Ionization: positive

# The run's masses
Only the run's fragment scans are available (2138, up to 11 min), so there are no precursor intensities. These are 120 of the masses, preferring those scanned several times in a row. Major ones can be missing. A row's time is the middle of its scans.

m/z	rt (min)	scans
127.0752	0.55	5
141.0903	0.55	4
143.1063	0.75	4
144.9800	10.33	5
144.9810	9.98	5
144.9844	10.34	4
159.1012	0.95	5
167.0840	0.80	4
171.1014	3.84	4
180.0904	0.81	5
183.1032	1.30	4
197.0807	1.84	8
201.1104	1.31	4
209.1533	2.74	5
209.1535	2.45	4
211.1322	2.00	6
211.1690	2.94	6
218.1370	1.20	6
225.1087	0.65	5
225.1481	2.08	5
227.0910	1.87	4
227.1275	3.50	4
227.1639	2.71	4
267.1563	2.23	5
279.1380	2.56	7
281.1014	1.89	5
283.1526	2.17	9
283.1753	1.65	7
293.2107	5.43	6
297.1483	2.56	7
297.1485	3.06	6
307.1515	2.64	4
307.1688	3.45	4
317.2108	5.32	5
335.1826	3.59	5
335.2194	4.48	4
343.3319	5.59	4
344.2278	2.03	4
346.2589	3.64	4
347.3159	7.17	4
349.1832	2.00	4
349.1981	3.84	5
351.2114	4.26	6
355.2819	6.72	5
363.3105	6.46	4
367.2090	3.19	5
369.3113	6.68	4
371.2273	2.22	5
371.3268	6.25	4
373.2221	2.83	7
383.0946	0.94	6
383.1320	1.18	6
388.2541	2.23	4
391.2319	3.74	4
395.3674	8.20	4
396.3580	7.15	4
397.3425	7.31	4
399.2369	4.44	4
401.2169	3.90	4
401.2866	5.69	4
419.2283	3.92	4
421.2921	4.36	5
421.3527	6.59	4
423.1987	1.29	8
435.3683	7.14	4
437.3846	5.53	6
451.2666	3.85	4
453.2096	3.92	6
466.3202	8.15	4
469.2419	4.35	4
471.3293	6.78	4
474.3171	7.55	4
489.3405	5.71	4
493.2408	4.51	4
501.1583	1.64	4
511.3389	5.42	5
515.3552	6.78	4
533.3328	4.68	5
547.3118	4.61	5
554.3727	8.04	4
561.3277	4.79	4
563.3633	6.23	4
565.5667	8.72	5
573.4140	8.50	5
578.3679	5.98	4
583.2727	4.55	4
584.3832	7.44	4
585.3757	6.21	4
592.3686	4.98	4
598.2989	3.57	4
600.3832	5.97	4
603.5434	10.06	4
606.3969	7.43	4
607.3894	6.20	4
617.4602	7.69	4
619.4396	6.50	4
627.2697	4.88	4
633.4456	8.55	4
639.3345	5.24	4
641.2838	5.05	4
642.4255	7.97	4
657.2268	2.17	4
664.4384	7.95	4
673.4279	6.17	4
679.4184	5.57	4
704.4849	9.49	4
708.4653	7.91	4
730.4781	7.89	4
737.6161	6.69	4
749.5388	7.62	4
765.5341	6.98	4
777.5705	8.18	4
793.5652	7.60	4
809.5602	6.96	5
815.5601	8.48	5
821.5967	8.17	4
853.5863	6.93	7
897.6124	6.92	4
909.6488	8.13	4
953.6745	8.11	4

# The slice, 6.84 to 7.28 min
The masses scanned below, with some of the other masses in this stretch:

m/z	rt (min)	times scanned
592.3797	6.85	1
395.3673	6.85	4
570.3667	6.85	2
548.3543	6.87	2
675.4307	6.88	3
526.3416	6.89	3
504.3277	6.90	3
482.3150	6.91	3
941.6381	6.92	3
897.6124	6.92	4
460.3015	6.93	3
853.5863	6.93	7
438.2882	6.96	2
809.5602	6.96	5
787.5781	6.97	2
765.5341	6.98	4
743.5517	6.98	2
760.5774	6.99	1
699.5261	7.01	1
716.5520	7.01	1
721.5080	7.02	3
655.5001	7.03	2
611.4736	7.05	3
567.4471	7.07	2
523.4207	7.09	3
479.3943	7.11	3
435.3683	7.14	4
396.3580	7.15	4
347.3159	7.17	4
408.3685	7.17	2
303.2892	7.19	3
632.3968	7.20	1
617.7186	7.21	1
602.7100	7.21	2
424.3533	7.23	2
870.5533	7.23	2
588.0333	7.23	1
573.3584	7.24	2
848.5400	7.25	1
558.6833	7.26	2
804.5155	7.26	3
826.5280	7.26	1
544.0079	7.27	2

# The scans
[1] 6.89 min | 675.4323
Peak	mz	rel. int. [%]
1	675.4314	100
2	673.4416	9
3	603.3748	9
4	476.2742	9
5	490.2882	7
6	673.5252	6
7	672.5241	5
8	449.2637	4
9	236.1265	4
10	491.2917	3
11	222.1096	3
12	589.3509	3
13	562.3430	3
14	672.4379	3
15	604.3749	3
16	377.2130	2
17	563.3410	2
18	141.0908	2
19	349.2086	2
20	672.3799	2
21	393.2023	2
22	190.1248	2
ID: Tentative composition C34H60N4NaO8+. A better scan would help confirm this.

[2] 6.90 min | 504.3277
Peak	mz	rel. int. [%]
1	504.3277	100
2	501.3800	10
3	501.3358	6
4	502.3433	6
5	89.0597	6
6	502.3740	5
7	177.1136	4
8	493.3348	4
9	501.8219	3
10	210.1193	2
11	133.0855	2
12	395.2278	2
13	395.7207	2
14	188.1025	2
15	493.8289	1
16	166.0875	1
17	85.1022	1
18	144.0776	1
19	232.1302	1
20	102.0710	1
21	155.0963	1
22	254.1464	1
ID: By mass alone: 133.0855 C6H13O3+, 89.0597 C4H9O2+. Commonly read as 133.0855 (polyethylene glycol unit), 89.0597 (polyethylene glycol unit), though other structures fit.

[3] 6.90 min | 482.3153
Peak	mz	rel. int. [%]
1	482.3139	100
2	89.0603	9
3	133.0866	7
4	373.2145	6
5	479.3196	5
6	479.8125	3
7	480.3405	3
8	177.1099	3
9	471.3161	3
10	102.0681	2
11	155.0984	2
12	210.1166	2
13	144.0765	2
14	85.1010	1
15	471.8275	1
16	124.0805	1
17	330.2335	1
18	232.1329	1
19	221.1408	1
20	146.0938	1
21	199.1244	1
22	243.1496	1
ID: By mass alone: 144.0765 C5H10N3O2+, 85.1010 C6H13+.

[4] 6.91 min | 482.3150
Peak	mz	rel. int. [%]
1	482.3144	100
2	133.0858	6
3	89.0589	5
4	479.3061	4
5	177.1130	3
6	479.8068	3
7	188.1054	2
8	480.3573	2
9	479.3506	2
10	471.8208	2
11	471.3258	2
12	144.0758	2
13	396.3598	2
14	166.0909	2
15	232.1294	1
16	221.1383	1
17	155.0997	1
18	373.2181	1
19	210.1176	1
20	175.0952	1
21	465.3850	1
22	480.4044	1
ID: By mass alone: 144.0758 C5H10N3O2+, 133.0858 C6H13O3+, 89.0589 C4H9O2+. Commonly read as 133.0858 (polyethylene glycol unit), 89.0589 (polyethylene glycol unit), though other structures fit.

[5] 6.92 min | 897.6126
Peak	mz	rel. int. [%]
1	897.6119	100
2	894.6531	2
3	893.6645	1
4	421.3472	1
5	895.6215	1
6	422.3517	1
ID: Tentative composition C44H90NaO16+. Another ion of the same compound would help confirm this.

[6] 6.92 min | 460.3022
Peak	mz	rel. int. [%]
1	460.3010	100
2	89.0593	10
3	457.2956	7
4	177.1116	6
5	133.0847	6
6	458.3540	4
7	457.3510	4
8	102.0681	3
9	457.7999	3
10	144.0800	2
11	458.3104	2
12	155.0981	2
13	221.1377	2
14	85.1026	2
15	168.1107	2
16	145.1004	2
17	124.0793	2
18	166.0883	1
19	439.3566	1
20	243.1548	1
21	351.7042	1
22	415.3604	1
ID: By mass alone: 145.1004 C11H13+, 144.0800 C10H10N+, 89.0593 C4H9O2+. Commonly read as 89.0593 (polyethylene glycol unit), though other structures fit.

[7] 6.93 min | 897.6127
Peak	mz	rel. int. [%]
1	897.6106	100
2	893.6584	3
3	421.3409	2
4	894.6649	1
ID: Tentative composition C44H90NaO16+. Another ion of the same compound would help confirm this.

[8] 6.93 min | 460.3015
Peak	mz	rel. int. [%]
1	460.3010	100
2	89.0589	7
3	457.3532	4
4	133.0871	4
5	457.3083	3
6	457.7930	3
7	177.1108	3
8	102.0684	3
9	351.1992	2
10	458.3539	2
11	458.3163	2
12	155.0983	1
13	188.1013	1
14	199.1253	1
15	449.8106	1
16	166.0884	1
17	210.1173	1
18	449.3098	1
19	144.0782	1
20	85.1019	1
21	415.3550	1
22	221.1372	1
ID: By mass alone: 89.0589 C4H9O2+. Commonly read as 89.0589 (polyethylene glycol unit), though other structures fit.

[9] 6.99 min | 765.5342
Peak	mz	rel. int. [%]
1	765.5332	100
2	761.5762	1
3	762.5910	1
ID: Tentative composition C38H78NaO13+. Another ion of the same compound would help confirm this.

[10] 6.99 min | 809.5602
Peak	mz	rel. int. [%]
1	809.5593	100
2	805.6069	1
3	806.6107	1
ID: Tentative composition C40H82NaO14+. Another ion of the same compound would help confirm this.

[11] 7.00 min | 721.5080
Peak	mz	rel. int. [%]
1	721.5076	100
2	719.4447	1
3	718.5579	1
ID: Tentative composition C36H74NaO12+. Another ion of the same compound would help confirm this.

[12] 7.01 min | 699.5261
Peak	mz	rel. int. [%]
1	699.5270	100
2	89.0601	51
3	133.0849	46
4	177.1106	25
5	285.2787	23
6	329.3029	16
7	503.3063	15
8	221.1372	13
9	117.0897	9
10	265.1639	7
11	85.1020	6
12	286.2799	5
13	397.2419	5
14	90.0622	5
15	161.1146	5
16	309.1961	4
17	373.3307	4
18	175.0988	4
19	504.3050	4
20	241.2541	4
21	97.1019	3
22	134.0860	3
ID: C36H75O12+; most likely C36H74O12 as [M+H]+. No structure assigned. A better scan would help confirm this. Estimated probability 0.70.
Assigned peaks: 699.5270 C36H75O12+ precursor; 503.3063 C22H47O12+; 397.2419 C18H37O9+; 373.3307 C22H45O4+; 329.3029 C20H41O3+; 285.2787 C18H37O2+; 265.1639 C12H25O6+; 221.1372 C10H21O5+; 133.0849 C6H13O3+; 97.1019 C7H13+; 89.0601 C4H9O2+; 85.1020 C6H13+
Candidates for C36H74O12 [M+H]+, with the chance of each: CCCCCCCCCCCCCCOCCOCCOCCOCCOCCOCCOCCOCCOCCOCCOCCO 0.10; CCCCCCCCCCCCOCCCCOCCOCCOCCOCCOCCOCCOCCOCCOCCOCCO 0.03; something else 0.87

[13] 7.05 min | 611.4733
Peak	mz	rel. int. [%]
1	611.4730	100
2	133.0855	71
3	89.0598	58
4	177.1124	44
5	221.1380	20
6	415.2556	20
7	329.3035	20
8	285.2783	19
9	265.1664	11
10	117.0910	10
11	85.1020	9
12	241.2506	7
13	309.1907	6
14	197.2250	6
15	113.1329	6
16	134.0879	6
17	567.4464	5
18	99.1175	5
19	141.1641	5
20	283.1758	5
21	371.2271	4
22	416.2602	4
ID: [M+H]+ of C32H66O10; probably CCCCCCCCCCCCCCOCCOCCOCCOCCOCCOCCOCCOCCOCCO or a near isomer. Estimated probability 0.72. Likely class: Organooxygen compounds.
Assigned peaks: 611.4730 C32H67O10+ precursor; 567.4464 C30H63O9+; 371.2271 C16H35O9+; 329.3035 C20H41O3+; 309.1907 C14H29O7+; 285.2783 C18H37O2+; 283.1758 C12H27O7+; 221.1380 C10H21O5+; 177.1124 C8H17O4+; 141.1641 C10H21+; 133.0855 C6H13O3+; 117.0910 C6H13O2+; 113.1329 C8H17+; 99.1175 C7H15+; 89.0598 C4H9O2+; 85.1020 C6H13+

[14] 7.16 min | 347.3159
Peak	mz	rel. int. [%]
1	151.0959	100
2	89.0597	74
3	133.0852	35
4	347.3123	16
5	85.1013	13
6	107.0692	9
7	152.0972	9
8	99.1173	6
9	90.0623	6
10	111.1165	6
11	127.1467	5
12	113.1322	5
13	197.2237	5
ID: [M+H]+ of C20H42O4; probably 2-[2-(2-tetradecoxyethoxy)ethoxy]ethanol, CCCCCCCCCCCCCCOCCOCCOCCO or a near isomer. Estimated probability 0.72. Likely class: Organooxygen compounds.
Assigned peaks: 347.3123 C20H43O4+ precursor; 151.0959 C6H15O4+; 113.1322 C8H17+; 111.1165 C8H15+; 107.0692 C4H11O3+; 99.1173 C7H15+; 85.1013 C6H13+

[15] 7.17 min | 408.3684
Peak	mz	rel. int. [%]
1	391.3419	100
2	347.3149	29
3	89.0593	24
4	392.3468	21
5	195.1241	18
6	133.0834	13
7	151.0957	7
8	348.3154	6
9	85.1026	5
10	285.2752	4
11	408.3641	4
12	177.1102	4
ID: [M+NH4]+ of C22H46O5; a weak lead is 2-[2-[2-(2-tetradecoxyethoxy)ethoxy]ethoxy]ethanol, CCCCCCCCCCCCCCOCCOCCOCCOCCO or something close to it. Estimated probability 0.61. Likely class: Organooxygen compounds.
Assigned peaks: 408.3641 C22H50NO5+ precursor; 391.3419 C22H47O5+; 347.3149 C20H43O4+; 151.0957 C6H15O4+

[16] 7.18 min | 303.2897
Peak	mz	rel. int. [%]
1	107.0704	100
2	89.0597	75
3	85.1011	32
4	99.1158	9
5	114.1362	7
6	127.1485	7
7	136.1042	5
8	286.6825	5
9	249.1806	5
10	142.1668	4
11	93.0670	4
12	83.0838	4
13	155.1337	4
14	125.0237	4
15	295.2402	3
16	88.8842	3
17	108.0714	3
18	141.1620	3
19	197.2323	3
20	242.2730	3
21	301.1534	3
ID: Tentative composition C18H39O3+. A better scan would help confirm this. Estimated probability 0.77.
Assigned peaks: 127.1485 C9H19+; 107.0704 C4H11O3+; 99.1158 C7H15+; 85.1011 C6H13+
Candidates for C18H38O3 [M+H]+, with the chance of each: 2-(2-tetradecoxyethoxy)ethanol, CCCCCCCCCCCCCCOCCOCCO 0.10; 2-methoxy-3-tetradecoxypropan-1-ol, CCCCCCCCCCCCCCOCC(CO)OC 0.06; 2-(2-tetradecan-4-yloxyethoxy)ethanol, CCCCCCCCCCC(CCC)OCCOCCO 0.05; 2-(2-tetradecan-7-yloxyethoxy)ethanol, CCCCCCCC(CCCCCC)OCCOCCO 0.03; 2-[2-(8-ethyldodecan-6-yloxy)ethoxy]ethanol, CCCCCC(CC(CC)CCCC)OCCOCCO 0.03; something else 0.73

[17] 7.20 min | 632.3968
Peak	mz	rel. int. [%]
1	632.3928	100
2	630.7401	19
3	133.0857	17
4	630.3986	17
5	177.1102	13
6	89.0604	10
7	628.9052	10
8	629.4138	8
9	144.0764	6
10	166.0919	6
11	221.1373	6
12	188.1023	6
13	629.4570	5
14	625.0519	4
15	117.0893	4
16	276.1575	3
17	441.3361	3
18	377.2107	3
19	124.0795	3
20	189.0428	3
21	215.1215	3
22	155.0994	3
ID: By mass alone: 144.0764 C5H10N3O2+, 133.0857 C6H13O3+. Commonly read as 133.0857 (polyethylene glycol unit), though other structures fit.

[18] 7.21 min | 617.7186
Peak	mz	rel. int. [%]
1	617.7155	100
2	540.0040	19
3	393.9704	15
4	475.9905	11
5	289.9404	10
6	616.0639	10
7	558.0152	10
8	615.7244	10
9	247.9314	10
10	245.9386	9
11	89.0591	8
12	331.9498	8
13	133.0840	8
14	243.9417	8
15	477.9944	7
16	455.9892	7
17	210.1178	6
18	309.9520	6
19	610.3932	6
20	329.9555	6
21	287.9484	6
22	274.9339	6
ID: Reads as inorganic or metal-containing ion. Estimated probability 0.80.

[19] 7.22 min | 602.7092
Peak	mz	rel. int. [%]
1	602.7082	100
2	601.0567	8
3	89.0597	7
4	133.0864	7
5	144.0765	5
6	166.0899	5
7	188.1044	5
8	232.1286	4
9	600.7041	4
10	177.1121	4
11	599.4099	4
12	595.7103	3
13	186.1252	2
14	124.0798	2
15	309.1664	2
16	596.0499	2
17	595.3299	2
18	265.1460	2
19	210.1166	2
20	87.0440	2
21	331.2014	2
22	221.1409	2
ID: By mass alone: 144.0765 C5H10N3O2+, 133.0864 C6H13O3+, 89.0597 C4H9O2+, 87.0440 C4H7O2+. Commonly read as 133.0864 (polyethylene glycol unit), 89.0597 (polyethylene glycol unit), though other structures fit.

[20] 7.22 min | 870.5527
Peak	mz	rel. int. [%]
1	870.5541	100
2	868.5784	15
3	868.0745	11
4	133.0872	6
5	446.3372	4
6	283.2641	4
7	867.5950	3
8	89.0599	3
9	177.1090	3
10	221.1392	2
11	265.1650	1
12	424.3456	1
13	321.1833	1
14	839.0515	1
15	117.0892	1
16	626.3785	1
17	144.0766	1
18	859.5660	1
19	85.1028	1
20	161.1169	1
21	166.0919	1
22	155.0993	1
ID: By mass alone: 161.1169 C8H17O3+, 144.0766 C5H10N3O2+, 89.0599 C4H9O2+. Commonly read as 89.0599 (polyethylene glycol unit), though other structures fit.

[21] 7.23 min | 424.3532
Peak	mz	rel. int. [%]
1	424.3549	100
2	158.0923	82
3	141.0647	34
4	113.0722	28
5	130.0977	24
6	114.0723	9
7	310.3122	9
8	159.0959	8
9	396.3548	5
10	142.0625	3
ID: Tentative composition C24H46N3O3+. A better scan would help confirm this. Estimated probability 0.89.
Assigned peaks: 424.3549 C24H46N3O3+ precursor; 158.0923 C6H12N3O2+; 141.0647 C6H9N2O2+; 130.0977 C5H12N3O+

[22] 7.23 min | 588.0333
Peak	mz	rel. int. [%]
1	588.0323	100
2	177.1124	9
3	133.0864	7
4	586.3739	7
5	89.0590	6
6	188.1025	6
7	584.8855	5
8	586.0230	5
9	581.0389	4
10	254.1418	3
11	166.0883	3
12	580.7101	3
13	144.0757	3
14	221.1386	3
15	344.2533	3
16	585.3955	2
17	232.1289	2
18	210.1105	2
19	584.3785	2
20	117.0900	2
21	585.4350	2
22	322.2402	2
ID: By mass alone: 133.0864 C6H13O3+, 89.0590 C4H9O2+. Commonly read as 133.0864 (polyethylene glycol unit), 89.0590 (polyethylene glycol unit), though other structures fit.

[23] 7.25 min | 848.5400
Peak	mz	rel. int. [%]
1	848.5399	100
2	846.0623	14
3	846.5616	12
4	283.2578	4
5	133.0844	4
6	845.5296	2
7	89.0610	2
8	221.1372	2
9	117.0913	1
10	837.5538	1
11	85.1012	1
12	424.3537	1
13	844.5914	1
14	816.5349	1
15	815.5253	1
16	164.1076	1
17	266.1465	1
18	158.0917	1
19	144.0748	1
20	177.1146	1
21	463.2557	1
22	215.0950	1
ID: By mass alone: 158.0917 C6H12N3O2+, 117.0913 C6H13O2+, 85.1012 C6H13+.

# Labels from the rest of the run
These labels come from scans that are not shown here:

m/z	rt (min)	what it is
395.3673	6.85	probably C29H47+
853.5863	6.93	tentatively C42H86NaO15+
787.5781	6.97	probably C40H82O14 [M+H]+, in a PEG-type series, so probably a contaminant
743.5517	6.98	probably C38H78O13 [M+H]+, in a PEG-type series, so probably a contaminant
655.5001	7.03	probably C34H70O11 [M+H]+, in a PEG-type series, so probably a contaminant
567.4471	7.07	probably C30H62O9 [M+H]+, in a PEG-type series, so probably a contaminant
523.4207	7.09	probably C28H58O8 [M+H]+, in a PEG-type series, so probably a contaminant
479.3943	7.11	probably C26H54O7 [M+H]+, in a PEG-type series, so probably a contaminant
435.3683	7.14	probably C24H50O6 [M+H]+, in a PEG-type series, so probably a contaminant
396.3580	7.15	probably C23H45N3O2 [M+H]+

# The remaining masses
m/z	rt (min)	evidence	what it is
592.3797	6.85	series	likely an ethoxylated polymer, one of a series 44.026 Da apart in neutral mass
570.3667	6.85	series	likely an ethoxylated polymer, one of a series 44.026 Da apart in neutral mass
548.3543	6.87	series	likely an ethoxylated polymer, one of a series 44.026 Da apart in neutral mass
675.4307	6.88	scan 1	tentatively C34H60N4NaO8+
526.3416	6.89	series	likely an ethoxylated polymer, one of a series 44.026 Da apart in neutral mass
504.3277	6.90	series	likely an ethoxylated polymer, one of a series 44.026 Da apart in neutral mass
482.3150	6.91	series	likely an ethoxylated polymer, one of a series 44.026 Da apart in neutral mass
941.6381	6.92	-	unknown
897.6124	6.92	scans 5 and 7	tentatively C44H90NaO16+
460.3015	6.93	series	likely an ethoxylated polymer, one of a series 44.026 Da apart in neutral mass
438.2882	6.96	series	likely an ethoxylated polymer, one of a series 44.026 Da apart in neutral mass
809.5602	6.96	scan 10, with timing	probably [M+Na]+ of the molecule that gives 787.5781 (C40H82O14), in a PEG-type series, so probably a contaminant
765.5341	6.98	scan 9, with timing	probably [M+Na]+ of the molecule that gives 743.5517 (C38H78O13), in a PEG-type series, so probably a contaminant
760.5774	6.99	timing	probably [M+NH4]+ of the molecule that gives 743.5517 (C38H78O13), in a PEG-type series, so probably a contaminant
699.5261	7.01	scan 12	probably C36H74O12 [M+H]+, in a PEG-type series, so probably a contaminant
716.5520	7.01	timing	probably [M+NH4]+ of the molecule that gives 699.5261 (C36H74O12), in a PEG-type series, so probably a contaminant
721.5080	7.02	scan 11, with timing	probably [M+Na]+ of the molecule that gives 699.5261 (C36H74O12), in a PEG-type series, so probably a contaminant
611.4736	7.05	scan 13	likely CCCCCCCCCCCCCCOCCOCCOCCOCCOCCOCCOCCOCCOCCO or an isomer, C32H66O10 [M+H]+, usually a lab contaminant
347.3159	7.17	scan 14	likely 2-[2-(2-tetradecoxyethoxy)ethoxy]ethanol or an isomer, C20H42O4 [M+H]+, usually a lab contaminant
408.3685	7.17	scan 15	tentatively 2-[2-[2-(2-tetradecoxyethoxy)ethoxy]ethoxy]ethanol or an isomer, C22H46O5 [M+NH4]+, usually a lab contaminant
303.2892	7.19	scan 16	tentatively C18H39O3+
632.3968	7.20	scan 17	unknown
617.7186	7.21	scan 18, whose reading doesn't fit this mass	unknown
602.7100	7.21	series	likely an ethoxylated polymer, one of a series 44.026 Da apart in neutral mass
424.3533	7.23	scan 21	tentatively C24H46N3O3+
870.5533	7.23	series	likely an ethoxylated polymer, one of a series 44.026 Da apart in neutral mass
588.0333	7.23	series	likely an ethoxylated polymer, one of a series 44.026 Da apart in neutral mass
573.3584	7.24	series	likely an ethoxylated polymer, one of a series 44.026 Da apart in neutral mass
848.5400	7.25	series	likely an ethoxylated polymer, one of a series 44.026 Da apart in neutral mass
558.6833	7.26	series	likely an ethoxylated polymer, one of a series 44.026 Da apart in neutral mass
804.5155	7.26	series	likely an ethoxylated polymer, one of a series 44.026 Da apart in neutral mass
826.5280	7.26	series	likely an ethoxylated polymer, one of a series 44.026 Da apart in neutral mass
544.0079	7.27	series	likely an ethoxylated polymer, one of a series 44.026 Da apart in neutral mass

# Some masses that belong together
- At 6.97 min, 2 masses probably come from one molecule, C40H82O14, in a PEG-type series, so probably a contaminant: 787.5781 [M+H]+ and 809.5602 [M+Na]+.
- At 6.98 min, 3 masses probably come from one molecule, C38H78O13, in a PEG-type series, so probably a contaminant: 743.5517 [M+H]+, 765.5341 [M+Na]+ and 760.5774 [M+NH4]+.
- At 7.01 min, 3 masses probably come from one molecule, C36H74O12, in a PEG-type series, so probably a contaminant: 699.5261 [M+H]+, 721.5080 [M+Na]+ and 716.5520 [M+NH4]+.